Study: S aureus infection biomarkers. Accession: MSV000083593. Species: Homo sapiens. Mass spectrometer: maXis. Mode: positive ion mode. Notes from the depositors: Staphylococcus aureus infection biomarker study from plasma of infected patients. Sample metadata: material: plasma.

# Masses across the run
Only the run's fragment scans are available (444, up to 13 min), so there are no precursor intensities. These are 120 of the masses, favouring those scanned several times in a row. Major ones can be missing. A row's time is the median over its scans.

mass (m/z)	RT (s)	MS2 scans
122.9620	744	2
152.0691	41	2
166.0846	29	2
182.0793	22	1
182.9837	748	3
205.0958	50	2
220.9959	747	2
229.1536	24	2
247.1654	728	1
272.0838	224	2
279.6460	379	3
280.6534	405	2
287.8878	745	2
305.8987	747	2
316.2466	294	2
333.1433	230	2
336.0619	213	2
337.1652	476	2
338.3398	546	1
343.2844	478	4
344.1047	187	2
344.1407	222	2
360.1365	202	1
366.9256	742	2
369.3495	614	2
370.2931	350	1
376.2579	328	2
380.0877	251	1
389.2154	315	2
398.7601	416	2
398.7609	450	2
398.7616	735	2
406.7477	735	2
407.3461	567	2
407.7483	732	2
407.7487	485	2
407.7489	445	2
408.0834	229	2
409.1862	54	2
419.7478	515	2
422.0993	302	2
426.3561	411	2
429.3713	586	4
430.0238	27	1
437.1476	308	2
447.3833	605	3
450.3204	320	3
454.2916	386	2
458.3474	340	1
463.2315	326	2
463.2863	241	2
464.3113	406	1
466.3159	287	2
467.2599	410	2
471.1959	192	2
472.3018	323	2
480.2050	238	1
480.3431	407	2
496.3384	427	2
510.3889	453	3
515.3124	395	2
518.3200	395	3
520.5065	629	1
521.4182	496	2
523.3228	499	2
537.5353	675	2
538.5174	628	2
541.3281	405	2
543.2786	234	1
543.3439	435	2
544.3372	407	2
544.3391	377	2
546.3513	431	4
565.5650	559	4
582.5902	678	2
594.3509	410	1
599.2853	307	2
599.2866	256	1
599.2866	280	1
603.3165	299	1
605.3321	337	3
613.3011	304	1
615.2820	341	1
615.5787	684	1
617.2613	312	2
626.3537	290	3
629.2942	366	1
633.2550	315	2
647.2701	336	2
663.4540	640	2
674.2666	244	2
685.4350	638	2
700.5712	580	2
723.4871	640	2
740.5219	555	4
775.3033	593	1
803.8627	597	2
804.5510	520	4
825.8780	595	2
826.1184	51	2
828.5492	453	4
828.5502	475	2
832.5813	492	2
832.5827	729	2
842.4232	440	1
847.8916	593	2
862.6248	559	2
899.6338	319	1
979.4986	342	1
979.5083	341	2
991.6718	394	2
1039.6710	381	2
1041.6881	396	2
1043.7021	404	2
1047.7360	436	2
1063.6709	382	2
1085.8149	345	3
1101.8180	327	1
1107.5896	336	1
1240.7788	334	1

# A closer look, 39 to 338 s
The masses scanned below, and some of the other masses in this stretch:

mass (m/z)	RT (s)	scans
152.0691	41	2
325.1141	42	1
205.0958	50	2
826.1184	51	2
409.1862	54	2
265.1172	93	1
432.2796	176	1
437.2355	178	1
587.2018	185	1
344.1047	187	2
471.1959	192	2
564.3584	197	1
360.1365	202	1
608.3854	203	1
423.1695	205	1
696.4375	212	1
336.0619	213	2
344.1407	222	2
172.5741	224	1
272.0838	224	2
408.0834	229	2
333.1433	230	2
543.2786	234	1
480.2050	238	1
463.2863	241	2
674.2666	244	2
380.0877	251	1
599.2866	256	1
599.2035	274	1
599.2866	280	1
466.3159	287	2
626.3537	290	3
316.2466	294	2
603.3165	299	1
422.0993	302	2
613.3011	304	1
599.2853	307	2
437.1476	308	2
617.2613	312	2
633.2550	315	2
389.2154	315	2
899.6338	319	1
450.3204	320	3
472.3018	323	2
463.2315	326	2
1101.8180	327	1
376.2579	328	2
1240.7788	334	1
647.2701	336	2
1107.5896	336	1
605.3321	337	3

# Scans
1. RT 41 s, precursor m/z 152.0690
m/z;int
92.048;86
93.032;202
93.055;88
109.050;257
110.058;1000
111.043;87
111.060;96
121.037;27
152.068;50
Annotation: Acetaminophen, CC(=O)Nc1ccc(O)cc1; C8H9NO2, [M+H]+. No standard was run. Confidence 0.95.
Chance of each structure for C8H9NO2 [M+H]+: Acetaminophen, CC(=O)Nc1ccc(O)cc1, p=95% | not listed, p=5%
Fragment ions: 152.068: C8H10NO2+ precursor | 111.043: C6H7O2+ (loss of C2H3N) | 110.058: C6H8NO+ (loss of C2H2O) | 93.032: C6H5O+ (piece *c1ccc(O)cc1) | 92.048: C6H6N+ (loss of C2H4O2)

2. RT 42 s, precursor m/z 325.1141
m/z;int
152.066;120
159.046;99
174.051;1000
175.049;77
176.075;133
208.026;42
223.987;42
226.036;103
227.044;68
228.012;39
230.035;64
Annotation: Appears at about the same time as scan 1, and together they fit one molecule, C8H9NO2, as [M+H]+ there and [2M+Na]+ here. The ion is then C16H18N2NaO4+.
Fragment ions: 174.051: C8H9NNaO2+ | 152.066: C6H11NNaO2+

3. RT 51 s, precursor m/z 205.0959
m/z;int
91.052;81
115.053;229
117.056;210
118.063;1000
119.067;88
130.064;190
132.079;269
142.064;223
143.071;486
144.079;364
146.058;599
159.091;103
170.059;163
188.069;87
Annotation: Level 2: Tryptophan | C11H12N2O2 | [M+H]+ | NC(Cc1c[nH]c2ccccc12)C(=O)O.
Fragment ions: 188.069: C11H10NO2+ (loss of NH3) | 170.059: C11H8NO+ (loss of H2O + NH3) | 159.091: C10H11N2+ tryptophan immonium | 146.058: C9H8NO+ (loss of C2H5NO) | 144.079: C10H10N+ (loss of CH3NO2) | 143.071: C10H9N+• | 142.064: C10H8N+ (loss of CH5NO2) | 132.079: C9H10N+ (piece *Cc1c[nH]c2ccccc12) | 130.064: C9H8N+ indolylmethyl (quinolinium) | 118.063: C8H8N+ (piece *c1c[nH]c2ccccc12) | 117.056: C8H7N+• | 115.053: C9H7+ (loss of C2H6N2O2) | 91.052: C7H7+

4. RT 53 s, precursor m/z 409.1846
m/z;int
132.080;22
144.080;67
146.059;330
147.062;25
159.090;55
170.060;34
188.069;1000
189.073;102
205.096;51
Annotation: Ion formula C22H25N4O4+; adduct and structure open. Confidence 0.99. Class: Indoles and derivatives.
Fragment ions: 205.096: C11H13N2O2+ | 188.069: C11H10NO2+ | 159.090: C10H11N2+ | 146.059: C9H8NO+ | 144.080: C10H10N+

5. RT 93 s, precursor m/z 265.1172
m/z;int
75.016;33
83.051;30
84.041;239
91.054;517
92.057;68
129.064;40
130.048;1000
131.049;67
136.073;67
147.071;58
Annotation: Level 2: Phenylacetylglutamine | C13H16N2O4 | [M+H]+ | NC(=O)CCC(NC(=O)Cc1ccccc1)C(=O)O. Compound class: Organic acids and derivatives > Carboxylic acids and derivatives.
Fragment ions: 136.073: C8H10NO+ (piece *NC(=O)Cc1ccccc1) | 130.048: C5H8NO3+ (piece *C(CCC(N)=O)C(=O)O) | 129.064: C5H9N2O2+ | 91.054: C7H7+ benzyl/tropylium

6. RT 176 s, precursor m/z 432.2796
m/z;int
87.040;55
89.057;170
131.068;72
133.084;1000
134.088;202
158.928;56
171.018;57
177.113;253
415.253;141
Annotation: Ion formula C18H42NO10+; adduct and structure open. This ion alone may not settle the call. Confidence 0.91.
Fragment ions: 177.113: C11H15NO+• | 133.084: C6H13O3+ | 131.068: C6H11O3+

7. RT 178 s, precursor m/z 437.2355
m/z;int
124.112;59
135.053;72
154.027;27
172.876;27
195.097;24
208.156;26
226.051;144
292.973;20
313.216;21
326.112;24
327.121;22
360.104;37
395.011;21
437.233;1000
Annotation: Best ion formula, uncertain: C18H38NaO10+. This ion alone may not settle the call.

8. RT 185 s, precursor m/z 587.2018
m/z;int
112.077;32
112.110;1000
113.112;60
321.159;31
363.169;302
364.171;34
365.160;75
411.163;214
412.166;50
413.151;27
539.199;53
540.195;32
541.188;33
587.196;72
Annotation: Low-mass fragments fit 112.110 C7H14N+. Formula candidates: C32H31N2O9+, score 0.10.

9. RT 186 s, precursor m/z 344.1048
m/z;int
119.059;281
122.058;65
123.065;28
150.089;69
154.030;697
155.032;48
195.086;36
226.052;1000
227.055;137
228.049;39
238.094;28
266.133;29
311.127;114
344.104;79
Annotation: Likely formula C17H17N3O3S ([M+H]+, ion C17H18N3O3S+). Confidence 0.97. Class: Benzimidazoles.
Chance of each structure for C17H17N3O3S [M+H]+: Cc1c(OCCC(=O)O)ccnc1CSc1nc2ccccc2[nH]1 (in silico), p=22% | not listed, p=78%
Fragment ions: 344.104: C17H18N3O3S+ precursor | 226.052: C10H12NO3S+ | 154.030: C7H8NOS+ | 150.089: C9H12NO+ | 122.058: C7H8NO+ | 119.059: C7H7N2+

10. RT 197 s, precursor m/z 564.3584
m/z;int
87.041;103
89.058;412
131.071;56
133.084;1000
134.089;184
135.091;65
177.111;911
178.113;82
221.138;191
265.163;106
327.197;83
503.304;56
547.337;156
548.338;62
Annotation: C24H50O13, [M+NH4]+: dodecaethylene glycol or an isomer (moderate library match). OCCOCCOCCOCCOCCOCCOCCOCCOCCOCCOCCOCCO.
Fragment ions: 503.304: C22H47O12+ (loss of C2H7NO) | 265.163: C12H25O6+ | 221.138: C13H19NO2+• | 177.111: C8H17O4+ | 133.084: C6H13O3+ | 89.058: C4H9O2+

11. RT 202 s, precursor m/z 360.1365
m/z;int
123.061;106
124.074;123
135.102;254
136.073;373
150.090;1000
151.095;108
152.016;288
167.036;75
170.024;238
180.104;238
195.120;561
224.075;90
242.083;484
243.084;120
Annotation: rabeprazole, COCCCOc1ccnc(C[S+]([O-])c2nc3ccccc3[nH]2)c1C; C18H21N3O3S, [M+H]+. No standard was run. Confidence 0.97. Class: Benzimidazoles.
Chance of each structure for C18H21N3O3S [M+H]+: rabeprazole, COCCCOc1ccnc(C[S+]([O-])c2nc3ccccc3[nH]2)c1C, p=97% | not listed, p=3%
Fragment ions: 242.083: C11H16NO3S+ (piece *[S+]([O-])Cc1nccc(OCCCOC)c1C) | 152.016: C7H6NOS+ | 150.090: C9H12NO+ | 136.073: C8H10NO+ | 135.102: C9H13N+• | 124.074: C7H10NO+

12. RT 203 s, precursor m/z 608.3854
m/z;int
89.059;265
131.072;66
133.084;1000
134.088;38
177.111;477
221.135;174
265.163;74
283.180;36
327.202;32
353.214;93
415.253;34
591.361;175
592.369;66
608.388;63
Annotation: Formula C26H54O14, ion [M+NH4]+. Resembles HO-PEG13-OH (OCCOCCOCCOCCOCCOCCOCCOCCOCCOCCOCCOCCOCCO) but not peak for peak; possibly an isomer.
Fragment ions: 265.163: C12H25O6+ | 221.135: C10H21O5+ | 177.111: C8H17O4+ | 133.084: C6H13O3+ | 89.059: C4H9O2+

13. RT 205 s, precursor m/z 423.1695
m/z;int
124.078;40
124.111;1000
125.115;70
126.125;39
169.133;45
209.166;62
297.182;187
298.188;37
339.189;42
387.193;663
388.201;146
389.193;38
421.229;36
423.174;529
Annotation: Mass differences fit HCl to 387.193. Low-mass fragments fit 124.111 C8H14N+.

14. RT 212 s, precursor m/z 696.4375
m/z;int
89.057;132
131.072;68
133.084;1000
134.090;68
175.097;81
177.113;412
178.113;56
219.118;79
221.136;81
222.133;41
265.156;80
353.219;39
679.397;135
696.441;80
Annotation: Ion formula C30H66NO16+; adduct and structure open. Confidence 0.93. Class: Organooxygen compounds.
Fragment ions: 265.156: C19H21O+ | 222.133: C9H20NO5+ | 221.136: C10H21O5+ | 177.113: C11H15NO+• | 133.084: C6H13O3+

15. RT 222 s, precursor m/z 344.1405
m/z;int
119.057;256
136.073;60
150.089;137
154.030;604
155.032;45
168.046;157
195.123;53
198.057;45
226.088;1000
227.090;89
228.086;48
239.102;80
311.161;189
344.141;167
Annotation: [M+H]+ of C18H21N3O2S; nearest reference COCCCOc1ccnc(CSc2nc3ccccc3[nH]2)c1C, or a close isomer. (Benzimidazoles).
Fragment ions: 344.141: C18H22N3O2S+ precursor | 311.161: C18H21N3O2+• | 226.088: C11H16NO2S+ | 168.046: C8H10NOS+ | 154.030: C7H8NOS+ | 150.089: C9H12NO+ | 136.073: C8H10NO+

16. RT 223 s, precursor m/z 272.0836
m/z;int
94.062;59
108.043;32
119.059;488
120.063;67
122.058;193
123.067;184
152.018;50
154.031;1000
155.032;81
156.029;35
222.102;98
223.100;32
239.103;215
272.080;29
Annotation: [M+H]+ of C14H13N3OS; best candidate, uncertain: Cc1c(CSc2nc3ccccc3[nH]2)[nH]ccc1=O. Confidence 0.69. Class: Benzimidazoles.
Chance of each structure for C14H13N3OS [M+H]+: Cc1c(CSc2nc3ccccc3[nH]2)[nH]ccc1=O, p=69% | not listed, p=31%
Fragment ions: 272.080: C14H14N3OS+ precursor | 239.103: C14H13N3O+• | 222.102: C14H12N3+ (loss of H2OS) | 154.031: C7H8NOS+ | 123.067: C7H9NO+• | 122.058: C7H8NO+ | 119.059: C7H7N2+

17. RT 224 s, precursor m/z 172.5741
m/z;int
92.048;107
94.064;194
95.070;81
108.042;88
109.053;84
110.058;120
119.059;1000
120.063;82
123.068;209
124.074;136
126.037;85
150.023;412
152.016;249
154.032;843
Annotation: Unassigned.

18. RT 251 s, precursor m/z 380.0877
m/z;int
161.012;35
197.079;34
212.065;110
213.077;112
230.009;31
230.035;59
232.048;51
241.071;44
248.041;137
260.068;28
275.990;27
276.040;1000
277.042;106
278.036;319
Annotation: Likely formula C18H18ClNO6 ([M+H]+, ion C18H19ClNO6+). Confidence 0.98. Class: Benzene and substituted derivatives.
Chance of each structure for C18H18ClNO6 [M+H]+: CCOC(=O)c1c(COCC(=O)O)nc(C)c(O)c1-c1ccccc1Cl (in silico), p=15% | not listed, p=85%
Fragment ions: 278.036: C17H9ClNO+ | 276.040: C14H11ClNO3+ | 248.041: C10H13ClO5+• | 230.035: C13H9ClNO+ | 213.077: C13H11NO2+•

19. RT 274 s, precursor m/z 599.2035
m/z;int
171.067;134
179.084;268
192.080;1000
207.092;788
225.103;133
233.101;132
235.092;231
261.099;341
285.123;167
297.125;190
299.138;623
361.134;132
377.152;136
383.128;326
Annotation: Likely formula C28H31ClN6O7 ([M+H]+, ion C28H32ClN6O7+). Confidence 0.89. Class: Benzene and substituted derivatives.
Chance of each structure for C28H31ClN6O7 [M+H]+: losartan n2-glucuronide, CCCCc1nc(Cl)c(CO)n1Cc1ccc(-c2ccccc2-c2nnn(C3OC(C(=O)O)C(O)C(O)C3O)n2)cc1, p=41% | CCCCc1nc(Cl)c(CO)n1Cc1ccc(-c2ccccc2-c2nnnn2C2OC(C(=O)O)C(O)C(O)C2O)cc1, p=27% | CCCCc1nc(Cl)c(COC2OC(C(=O)O)C(O)C(O)C2O)n1Cc1ccc(-c2ccccc2-c2nn[nH]n2)cc1, p=3% | not listed, p=29%
Fragment ions: 297.125: C22H17O+ | 225.103: C13H18ClO+ | 207.092: C13H16Cl+ | 192.080: C14H10N+ | 179.084: C14H11+ | 171.067: C8H12ClN2+

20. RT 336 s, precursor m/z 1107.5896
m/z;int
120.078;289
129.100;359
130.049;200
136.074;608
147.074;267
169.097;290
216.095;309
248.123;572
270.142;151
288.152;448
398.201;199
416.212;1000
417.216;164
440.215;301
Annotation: Low-mass fragments fit 147.074 C5H11N2O3+, 130.049 C5H8NO3+.

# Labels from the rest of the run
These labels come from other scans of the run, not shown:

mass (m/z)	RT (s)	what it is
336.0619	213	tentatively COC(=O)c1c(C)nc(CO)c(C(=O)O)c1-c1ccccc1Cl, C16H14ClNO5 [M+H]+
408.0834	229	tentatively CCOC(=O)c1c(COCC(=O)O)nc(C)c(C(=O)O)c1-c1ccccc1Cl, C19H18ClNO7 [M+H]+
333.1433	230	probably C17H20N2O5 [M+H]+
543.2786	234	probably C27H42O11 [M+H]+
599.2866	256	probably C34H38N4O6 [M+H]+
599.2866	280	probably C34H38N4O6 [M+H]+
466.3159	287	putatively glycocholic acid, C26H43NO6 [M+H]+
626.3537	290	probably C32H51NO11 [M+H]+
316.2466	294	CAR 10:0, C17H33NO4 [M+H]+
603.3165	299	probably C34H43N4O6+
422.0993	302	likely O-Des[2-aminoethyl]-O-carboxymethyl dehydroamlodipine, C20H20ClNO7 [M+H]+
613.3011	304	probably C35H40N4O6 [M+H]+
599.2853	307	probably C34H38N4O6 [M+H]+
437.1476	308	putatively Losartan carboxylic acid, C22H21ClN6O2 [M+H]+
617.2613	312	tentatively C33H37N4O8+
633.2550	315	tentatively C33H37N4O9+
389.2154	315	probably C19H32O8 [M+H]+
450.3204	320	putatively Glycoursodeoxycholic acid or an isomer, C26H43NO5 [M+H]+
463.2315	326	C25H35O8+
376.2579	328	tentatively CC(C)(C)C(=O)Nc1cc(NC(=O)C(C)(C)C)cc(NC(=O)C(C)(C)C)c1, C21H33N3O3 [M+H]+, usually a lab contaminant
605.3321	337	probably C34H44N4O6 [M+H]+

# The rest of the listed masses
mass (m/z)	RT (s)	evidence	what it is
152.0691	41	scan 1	Acetaminophen, C8H9NO2 [M+H]+
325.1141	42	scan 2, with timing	probably [2M+Na]+ of the molecule that gives 152.0691 (Acetaminophen)
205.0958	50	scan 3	putatively Tryptophan, C11H12N2O2 [M+H]+
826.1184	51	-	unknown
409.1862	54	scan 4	C22H25N4O4+
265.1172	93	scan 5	putatively Phenylacetylglutamine, C13H16N2O4 [M+H]+
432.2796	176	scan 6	probably C18H42NO10+
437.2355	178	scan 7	tentatively C18H38NaO10+
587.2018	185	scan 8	unknown
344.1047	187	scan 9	probably C17H17N3O3S [M+H]+
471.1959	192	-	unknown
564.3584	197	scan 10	tentatively dodecaethylene glycol or an isomer, C24H50O13 [M+NH4]+, usually a lab contaminant
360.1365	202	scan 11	rabeprazole, C18H21N3O3S [M+H]+
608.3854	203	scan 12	tentatively HO-PEG13-OH or an isomer, C26H54O14 [M+NH4]+, usually a lab contaminant
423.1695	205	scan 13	unknown
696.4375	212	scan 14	C30H66NO16+
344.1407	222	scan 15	tentatively COCCCOc1ccnc(CSc2nc3ccccc3[nH]2)c1C or an isomer, C18H21N3O2S [M+H]+
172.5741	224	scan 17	unknown
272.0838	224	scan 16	tentatively Cc1c(CSc2nc3ccccc3[nH]2)[nH]ccc1=O, C14H13N3OS [M+H]+
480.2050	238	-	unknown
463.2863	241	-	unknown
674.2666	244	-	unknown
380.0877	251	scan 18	probably C18H18ClNO6 [M+H]+
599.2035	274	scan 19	probably C28H31ClN6O7 [M+H]+
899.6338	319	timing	probably [2M+H]+ of the molecule that gives 450.3204 (putatively Glycoursodeoxycholic acid or an isomer)
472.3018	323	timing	probably [M+Na]+ of the molecule that gives 450.3204 (putatively Glycoursodeoxycholic acid or an isomer)
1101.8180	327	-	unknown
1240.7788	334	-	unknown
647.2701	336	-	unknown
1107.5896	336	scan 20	unknown

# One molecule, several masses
- At 41 s, 2 masses probably come from one molecule, Acetaminophen (C8H9NO2): 152.0691 [M+H]+ and 325.1141 [2M+Na]+.
- At 320 s, 3 masses probably come from one molecule, putatively Glycoursodeoxycholic acid or an isomer (C26H43NO5): 450.3204 [M+H]+, 472.3018 [M+Na]+ and 899.6338 [2M+H]+.